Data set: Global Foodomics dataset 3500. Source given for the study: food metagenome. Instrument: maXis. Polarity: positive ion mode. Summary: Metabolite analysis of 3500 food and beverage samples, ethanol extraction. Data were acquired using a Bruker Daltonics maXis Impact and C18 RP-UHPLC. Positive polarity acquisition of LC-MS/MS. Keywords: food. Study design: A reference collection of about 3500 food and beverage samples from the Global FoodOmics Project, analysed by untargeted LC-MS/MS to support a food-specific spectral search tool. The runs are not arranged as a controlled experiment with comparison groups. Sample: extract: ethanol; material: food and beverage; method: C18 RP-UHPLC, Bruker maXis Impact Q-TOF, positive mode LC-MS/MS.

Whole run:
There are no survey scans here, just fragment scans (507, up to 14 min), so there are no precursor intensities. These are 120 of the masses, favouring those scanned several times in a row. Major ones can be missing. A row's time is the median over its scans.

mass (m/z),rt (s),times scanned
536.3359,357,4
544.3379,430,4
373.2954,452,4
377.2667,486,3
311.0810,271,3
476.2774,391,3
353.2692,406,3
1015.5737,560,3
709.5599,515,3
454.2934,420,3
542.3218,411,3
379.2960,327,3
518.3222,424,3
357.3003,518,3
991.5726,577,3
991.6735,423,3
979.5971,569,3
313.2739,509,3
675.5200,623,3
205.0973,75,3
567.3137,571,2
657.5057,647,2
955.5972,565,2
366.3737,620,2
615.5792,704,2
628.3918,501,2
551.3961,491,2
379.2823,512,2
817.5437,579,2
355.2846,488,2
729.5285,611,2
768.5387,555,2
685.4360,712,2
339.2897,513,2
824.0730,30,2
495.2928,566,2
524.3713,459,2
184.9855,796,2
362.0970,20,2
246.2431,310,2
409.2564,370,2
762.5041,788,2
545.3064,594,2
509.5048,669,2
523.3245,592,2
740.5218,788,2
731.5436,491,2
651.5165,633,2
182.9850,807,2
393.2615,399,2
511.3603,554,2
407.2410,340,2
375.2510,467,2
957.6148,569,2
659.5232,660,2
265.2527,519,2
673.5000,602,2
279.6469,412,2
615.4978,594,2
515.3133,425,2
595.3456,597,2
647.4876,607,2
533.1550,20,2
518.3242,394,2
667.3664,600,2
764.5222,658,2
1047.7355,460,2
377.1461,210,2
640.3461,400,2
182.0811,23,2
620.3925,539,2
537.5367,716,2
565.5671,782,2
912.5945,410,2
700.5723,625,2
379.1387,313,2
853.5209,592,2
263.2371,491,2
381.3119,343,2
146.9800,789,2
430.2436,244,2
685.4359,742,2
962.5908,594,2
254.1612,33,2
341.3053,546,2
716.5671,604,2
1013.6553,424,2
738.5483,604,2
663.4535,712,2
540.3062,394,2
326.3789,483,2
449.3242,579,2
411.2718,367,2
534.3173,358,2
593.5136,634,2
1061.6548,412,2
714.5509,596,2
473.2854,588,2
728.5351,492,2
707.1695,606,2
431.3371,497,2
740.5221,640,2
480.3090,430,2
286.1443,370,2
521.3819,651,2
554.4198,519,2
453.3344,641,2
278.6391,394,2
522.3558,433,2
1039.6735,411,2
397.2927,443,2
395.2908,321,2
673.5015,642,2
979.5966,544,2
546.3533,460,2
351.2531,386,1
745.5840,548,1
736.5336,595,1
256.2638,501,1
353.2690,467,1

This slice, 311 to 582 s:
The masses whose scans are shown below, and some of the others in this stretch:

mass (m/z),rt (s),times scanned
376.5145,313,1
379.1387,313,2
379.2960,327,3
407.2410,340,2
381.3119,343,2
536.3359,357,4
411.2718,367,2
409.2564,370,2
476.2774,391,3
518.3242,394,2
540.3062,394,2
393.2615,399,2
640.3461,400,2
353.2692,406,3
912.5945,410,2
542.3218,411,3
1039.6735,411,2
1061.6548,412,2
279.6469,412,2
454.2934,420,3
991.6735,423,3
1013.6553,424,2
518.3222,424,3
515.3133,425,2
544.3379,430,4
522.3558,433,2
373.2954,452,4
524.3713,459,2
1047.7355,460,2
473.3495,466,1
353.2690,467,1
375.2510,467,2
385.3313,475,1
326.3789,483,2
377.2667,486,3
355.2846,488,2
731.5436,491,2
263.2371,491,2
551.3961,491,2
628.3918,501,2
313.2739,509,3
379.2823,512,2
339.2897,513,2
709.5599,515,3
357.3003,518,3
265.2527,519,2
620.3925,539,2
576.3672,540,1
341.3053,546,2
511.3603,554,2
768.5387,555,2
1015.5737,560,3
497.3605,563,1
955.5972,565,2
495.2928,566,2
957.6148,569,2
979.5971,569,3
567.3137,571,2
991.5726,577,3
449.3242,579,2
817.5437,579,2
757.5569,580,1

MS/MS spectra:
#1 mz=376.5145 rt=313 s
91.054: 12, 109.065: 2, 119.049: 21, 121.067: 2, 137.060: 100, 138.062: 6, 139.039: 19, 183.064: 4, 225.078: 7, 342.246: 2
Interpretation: By mass alone: 139.039 C7H7O3+, 137.060 C8H9O2+, 91.054 C7H7+. Formula: undetermined. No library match.

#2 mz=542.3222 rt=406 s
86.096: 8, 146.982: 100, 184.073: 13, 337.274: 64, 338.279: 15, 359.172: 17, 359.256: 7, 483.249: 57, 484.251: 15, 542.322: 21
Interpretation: Ion C26H50NNaO7P+, likely [M+Na]+ of C26H50NO7P; structure open. Likely class: Glycerophospholipids.
Peaks: 86.096 C5H12N+ | 146.982 C2H5NaO4P+ | 337.274 C21H37O3+ | 359.256 C21H36NaO3+ | 483.249 C23H41NaO7P+ (C3H9N lost) | 542.322 C26H50NNaO7P+ (precursor)

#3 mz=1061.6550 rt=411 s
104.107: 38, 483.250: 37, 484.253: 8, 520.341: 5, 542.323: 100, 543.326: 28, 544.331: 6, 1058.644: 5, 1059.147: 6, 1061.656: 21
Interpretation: Elutes with scan 2, and together they fit one molecule, C26H50NO7P, as [M+Na]+ there and [2M+Na]+ here. That would make the ion C52H100N2NaO14P2+.

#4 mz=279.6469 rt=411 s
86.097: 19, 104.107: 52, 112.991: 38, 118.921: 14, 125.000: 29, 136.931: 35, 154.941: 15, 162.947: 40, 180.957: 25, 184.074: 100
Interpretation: Reads as inorganic or metal-containing ion. A better scan would help confirm this.

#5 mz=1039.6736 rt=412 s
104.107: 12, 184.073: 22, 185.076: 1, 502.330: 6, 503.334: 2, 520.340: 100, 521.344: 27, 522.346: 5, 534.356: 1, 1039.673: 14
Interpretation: Appears at about the same time as scan 2, and together they fit one molecule, C26H50NO7P, as [M+Na]+ there and [2M+H]+ here. The ion is then C52H101N2O14P2+.

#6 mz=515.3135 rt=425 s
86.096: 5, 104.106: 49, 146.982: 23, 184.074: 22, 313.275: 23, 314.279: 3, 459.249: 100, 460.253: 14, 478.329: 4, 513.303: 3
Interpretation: Neutral losses: C4H8 to 459.249. By mass alone: 104.106 C5H14NO+, 86.096 C5H12N+. Formula: undetermined. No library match.

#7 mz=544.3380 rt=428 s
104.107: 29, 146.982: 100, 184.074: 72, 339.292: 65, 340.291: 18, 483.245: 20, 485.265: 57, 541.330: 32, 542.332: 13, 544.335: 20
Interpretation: Tentatively the lipid LPC 18:1 (C26H52NO7P, [M+Na]+). Another ion of the same compound would help confirm this.
Peaks: 104.107 C5H14NO+ | 146.982 C2H5NaO4P+ | 339.292 C24H37N+• | 485.265 C23H43NaO7P+ (C3H9N lost)

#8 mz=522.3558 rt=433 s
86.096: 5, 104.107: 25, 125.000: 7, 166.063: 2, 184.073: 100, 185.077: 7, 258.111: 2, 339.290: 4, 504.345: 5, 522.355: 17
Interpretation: Elutes with scan 7, and together they fit one molecule, C26H52NO7P, as [M+Na]+ there and [M+H]+ here. Fragments are those of a lysophosphatidylcholine. Mass fits LPC 18:1, C26H52NO7P, as [M+H]+.
Peaks: 86.096 C5H12N+ | 104.107 C5H14NO+ | 125.000 C2H6O4P+ | 184.073 C5H15NO4P+ | 504.345 C26H51NO6P+ (H2O lost) | 522.355 C26H53NO7P+ (precursor)

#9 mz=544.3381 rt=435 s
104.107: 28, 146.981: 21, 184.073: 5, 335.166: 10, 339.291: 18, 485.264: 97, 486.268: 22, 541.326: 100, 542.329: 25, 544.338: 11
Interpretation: Elutes with scan 8, and the two masses fit one molecule, C26H52NO7P, as [M+H]+ there and [M+Na]+ here. So this ion is probably C26H52NNaO7P+.
Peaks: 104.107 C5H14NO+ | 146.981 C2H5NaO4P+ | 339.291 C24H37N+• | 485.264 C23H43NaO7P+ (C3H9N lost) | 544.338 C26H52NNaO7P+ (precursor)

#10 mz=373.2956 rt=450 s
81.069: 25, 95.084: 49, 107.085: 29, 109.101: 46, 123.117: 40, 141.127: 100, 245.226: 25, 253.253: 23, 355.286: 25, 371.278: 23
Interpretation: Tentatively the lipid MG 18:1;O (C21H40O5, [M+H]+).
Peaks: 81.069 C6H9+ | 95.084 C7H11+ | 107.085 C8H11+ | 109.101 C8H13+ | 123.117 C9H15+ | 141.127 C9H17O+ | 245.226 C18H29+ | 253.253 C17H33O+

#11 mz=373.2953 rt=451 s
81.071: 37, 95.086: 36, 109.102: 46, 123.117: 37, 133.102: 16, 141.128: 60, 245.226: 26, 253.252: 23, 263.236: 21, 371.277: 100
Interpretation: Ion formula probably C21H41O5+.
Peaks: 95.086 C7H11+ | 123.117 C9H15+ | 133.102 C10H13+ | 141.128 C9H17O+ | 245.226 C18H29+ | 253.252 C17H33O+ | 263.236 C18H31O+

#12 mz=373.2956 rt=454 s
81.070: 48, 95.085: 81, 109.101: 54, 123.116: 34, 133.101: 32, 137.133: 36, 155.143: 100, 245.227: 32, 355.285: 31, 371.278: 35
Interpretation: Tentatively the lipid MG 18:1;O (C21H40O5, [M+H]+).
Peaks: 81.070 C6H9+ | 95.085 C7H11+ | 109.101 C8H13+ | 123.116 C9H15+ | 133.101 C10H13+ | 137.133 C10H17+ | 155.143 C10H19O+ | 355.285 C21H39O4+ (H2O lost)

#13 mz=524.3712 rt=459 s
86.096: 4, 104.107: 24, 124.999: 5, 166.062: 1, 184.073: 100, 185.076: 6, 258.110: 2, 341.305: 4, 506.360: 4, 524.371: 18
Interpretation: Fragments are those of a lysophosphatidylcholine. Mass fits LPC 18:0, C26H54NO7P, as [M+H]+.
Peaks: 86.096 C5H12N+ | 104.107 C5H14NO+ | 124.999 C2H6O4P+ | 184.073 C5H15NO4P+ | 506.360 C26H53NO6P+ (H2O lost) | 524.371 C26H55NO7P+ (precursor)

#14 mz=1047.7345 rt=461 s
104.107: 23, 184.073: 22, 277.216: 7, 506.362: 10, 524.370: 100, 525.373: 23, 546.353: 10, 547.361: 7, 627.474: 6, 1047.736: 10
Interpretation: Comes out with scan 13, and the two masses fit one molecule, C26H54NO7P, as [M+H]+ there and [2M+H]+ here. That would make the ion C52H109N2O14P2+.

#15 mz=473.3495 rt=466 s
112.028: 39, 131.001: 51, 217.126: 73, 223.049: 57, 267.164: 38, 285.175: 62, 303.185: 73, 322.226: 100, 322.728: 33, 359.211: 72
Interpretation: Formula: undetermined. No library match.

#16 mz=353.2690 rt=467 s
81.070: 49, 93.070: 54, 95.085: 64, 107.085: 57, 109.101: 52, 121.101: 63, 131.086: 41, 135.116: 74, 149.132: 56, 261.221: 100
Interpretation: [M+H]+ of MG 18:3, C21H36O4.
Peaks: 81.070 C6H9+ | 93.070 C7H9+ | 95.085 C7H11+ | 107.085 C8H11+ | 109.101 C8H13+ | 121.101 C9H13+ | 131.086 C10H11+ | 135.116 C10H15+ | 149.132 C11H17+ | 261.221 C18H29O+ (C3H8O3 lost)

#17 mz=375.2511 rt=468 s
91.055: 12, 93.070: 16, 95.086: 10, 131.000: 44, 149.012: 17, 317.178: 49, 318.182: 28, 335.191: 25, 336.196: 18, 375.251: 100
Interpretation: Comes out with scan 16, and the two masses fit one molecule, C21H36O4, as [M+H]+ there and [M+Na]+ here. So this ion is probably C21H36NaO4+.

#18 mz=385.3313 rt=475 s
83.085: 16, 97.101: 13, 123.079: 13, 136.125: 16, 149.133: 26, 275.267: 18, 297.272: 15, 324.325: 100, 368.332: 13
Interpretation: By mass alone: 149.133 C11H17+, 97.101 C7H13+, 83.085 C6H11+. Formula: undetermined. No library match.

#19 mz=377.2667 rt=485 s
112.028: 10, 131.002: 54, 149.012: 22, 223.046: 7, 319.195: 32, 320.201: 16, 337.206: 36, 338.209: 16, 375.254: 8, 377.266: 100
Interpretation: Ion formula C21H38NaO4+; adduct and structure open. Another ion of the same compound would help confirm this. Some main peaks are unassigned, so the spectrum may be mixed.

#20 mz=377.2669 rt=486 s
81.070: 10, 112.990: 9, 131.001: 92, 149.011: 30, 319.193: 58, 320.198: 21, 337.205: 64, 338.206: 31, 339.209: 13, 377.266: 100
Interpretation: Ion formula C21H38NaO4+; adduct and structure open. Another ion of the same compound would help confirm this. Some main peaks are unassigned, so the spectrum may be mixed.

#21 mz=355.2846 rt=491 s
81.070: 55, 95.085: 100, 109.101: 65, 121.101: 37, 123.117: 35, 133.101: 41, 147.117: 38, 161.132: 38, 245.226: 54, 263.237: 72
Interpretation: Ion C21H39O4+, likely [M+H]+ of C21H38O4; structure open.
Peaks: 81.070 C6H9+ | 95.085 C7H11+ | 109.101 C8H13+ | 121.101 C9H13+ | 123.117 C9H15+ | 133.101 C10H13+ | 147.117 C11H15+ | 161.132 C12H17+ | 245.226 C18H29+ | 263.237 C18H31O+ (C3H8O3 lost)

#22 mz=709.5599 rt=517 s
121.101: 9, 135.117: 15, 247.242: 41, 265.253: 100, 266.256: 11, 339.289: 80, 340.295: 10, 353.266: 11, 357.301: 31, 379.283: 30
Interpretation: By mass alone: 135.117 C10H15+, 121.101 C9H13+. Formula: undetermined. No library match.

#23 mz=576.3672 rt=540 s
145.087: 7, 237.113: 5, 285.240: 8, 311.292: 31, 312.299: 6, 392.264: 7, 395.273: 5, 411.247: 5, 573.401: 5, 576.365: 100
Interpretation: Ion formula C29H55NO8P+; adduct and structure open. A better scan would help confirm this.

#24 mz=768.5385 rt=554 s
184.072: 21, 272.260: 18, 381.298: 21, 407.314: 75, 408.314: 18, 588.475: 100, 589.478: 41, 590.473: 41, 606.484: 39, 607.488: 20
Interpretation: Neutral losses: C6H10O5 to 606.484, C6H12O6 to 588.475. Formula: undetermined. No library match.

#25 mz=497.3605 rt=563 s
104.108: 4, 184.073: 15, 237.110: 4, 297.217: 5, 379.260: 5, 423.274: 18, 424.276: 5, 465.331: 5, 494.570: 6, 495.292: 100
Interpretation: Ion formula probably C30H50NaO4+. Another ion of the same compound would help confirm this. Some main peaks are unassigned, so the spectrum may be mixed.

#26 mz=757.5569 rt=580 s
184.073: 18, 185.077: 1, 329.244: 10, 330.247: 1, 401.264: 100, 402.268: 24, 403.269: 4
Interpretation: Tentatively the lipid PC 34:3 (C42H78NO8P, [M+H]+). What was isolated is the M+1 isotope of that ion.

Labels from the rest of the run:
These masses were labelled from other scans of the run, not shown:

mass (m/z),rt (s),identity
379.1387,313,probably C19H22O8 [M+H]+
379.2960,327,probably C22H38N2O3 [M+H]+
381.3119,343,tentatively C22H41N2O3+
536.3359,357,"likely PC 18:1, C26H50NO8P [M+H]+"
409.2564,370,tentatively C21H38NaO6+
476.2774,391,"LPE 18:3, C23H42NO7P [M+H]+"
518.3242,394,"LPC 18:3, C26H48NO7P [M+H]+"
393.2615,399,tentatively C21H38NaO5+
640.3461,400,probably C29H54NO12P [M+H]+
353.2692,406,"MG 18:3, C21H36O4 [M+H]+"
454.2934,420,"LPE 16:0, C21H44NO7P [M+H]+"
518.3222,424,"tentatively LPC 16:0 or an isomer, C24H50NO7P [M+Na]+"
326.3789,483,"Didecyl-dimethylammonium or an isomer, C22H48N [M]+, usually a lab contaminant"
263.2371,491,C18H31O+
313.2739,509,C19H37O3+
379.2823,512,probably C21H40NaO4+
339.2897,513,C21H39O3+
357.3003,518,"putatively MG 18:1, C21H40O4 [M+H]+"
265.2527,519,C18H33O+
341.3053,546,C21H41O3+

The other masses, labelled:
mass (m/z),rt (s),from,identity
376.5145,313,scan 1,not assigned
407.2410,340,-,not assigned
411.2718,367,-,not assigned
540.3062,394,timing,probably [M+Na]+ of the molecule that gives 518.3242 (LPC 18:3)
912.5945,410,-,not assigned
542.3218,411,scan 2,probably C26H50NO7P [M+Na]+
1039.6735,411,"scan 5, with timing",probably [2M+H]+ of the molecule that gives 542.3218 (C26H50NO7P)
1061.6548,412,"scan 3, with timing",probably [2M+Na]+ of the molecule that gives 542.3218 (C26H50NO7P)
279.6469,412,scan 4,probably an inorganic or metal-containing ion
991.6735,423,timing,probably [2M+H]+ of the molecule that gives 518.3222 (tentatively LPC 16:0 or an isomer)
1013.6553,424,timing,probably [2M+Na]+ of the molecule that gives 518.3222 (tentatively LPC 16:0 or an isomer)
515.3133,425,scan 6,not assigned
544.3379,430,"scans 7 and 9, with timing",probably [M+Na]+ of the molecule that gives 522.3558 (LPC 18:1)
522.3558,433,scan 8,"LPC 18:1, C26H52NO7P [M+H]+"
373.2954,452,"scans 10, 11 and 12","tentatively MG 18:1;O, C21H40O5 [M+H]+"
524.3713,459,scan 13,"LPC 18:0, C26H54NO7P [M+H]+"
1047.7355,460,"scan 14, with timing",probably [2M+H]+ of the molecule that gives 524.3713 (LPC 18:0)
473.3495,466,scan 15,not assigned
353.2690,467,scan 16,"MG 18:3, C21H36O4 [M+H]+"
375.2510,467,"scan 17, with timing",probably [M+Na]+ of the molecule that gives 353.2690 (MG 18:3)
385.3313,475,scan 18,not assigned
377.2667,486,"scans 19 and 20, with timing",probably [M+Na]+ of the molecule that gives 355.2846 (C21H38O4)
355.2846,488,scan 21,probably C21H38O4 [M+H]+
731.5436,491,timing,probably [2M+Na]+ of the molecule that gives 355.2846 (C21H38O4)
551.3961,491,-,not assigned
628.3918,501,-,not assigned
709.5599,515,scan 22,not assigned
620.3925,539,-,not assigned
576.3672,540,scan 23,probably C29H55NO8P+
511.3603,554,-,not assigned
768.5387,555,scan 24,not assigned
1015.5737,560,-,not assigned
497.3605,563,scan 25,tentatively C30H50NaO4+ (the spectrum may be mixed)
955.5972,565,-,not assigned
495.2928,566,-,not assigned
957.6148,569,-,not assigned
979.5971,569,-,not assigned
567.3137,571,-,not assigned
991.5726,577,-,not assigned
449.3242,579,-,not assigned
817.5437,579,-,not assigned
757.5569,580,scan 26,perhaps an isotope peak of C42H79NO8P+

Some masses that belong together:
- At 394 s, 2 masses probably come from one molecule, LPC 18:3 (C26H48NO7P): 518.3242 [M+H]+ and 540.3062 [M+Na]+.
- At 411 s, 3 masses probably come from one molecule, C26H50NO7P: 542.3218 [M+Na]+, 1039.6735 [2M+H]+ and 1061.6548 [2M+Na]+.
- At 424 s, 3 masses probably come from one molecule, tentatively LPC 16:0 or an isomer (C24H50NO7P): 518.3222 [M+Na]+, 991.6735 [2M+H]+ and 1013.6553 [2M+Na]+.
- At 433 s, 2 masses probably come from one molecule, LPC 18:1 (C26H52NO7P): 522.3558 [M+H]+ and 544.3379 [M+Na]+.
- At 459 s, 2 masses probably come from one molecule, LPC 18:0 (C26H54NO7P): 524.3713 [M+H]+ and 1047.7355 [2M+H]+.
- At 467 s, 2 masses probably come from one molecule, MG 18:3 (C21H36O4): 353.2690 [M+H]+ and 375.2510 [M+Na]+.
- At 488 s, 3 masses probably come from one molecule, C21H38O4: 355.2846 [M+H]+, 377.2667 [M+Na]+ and 731.5436 [2M+Na]+.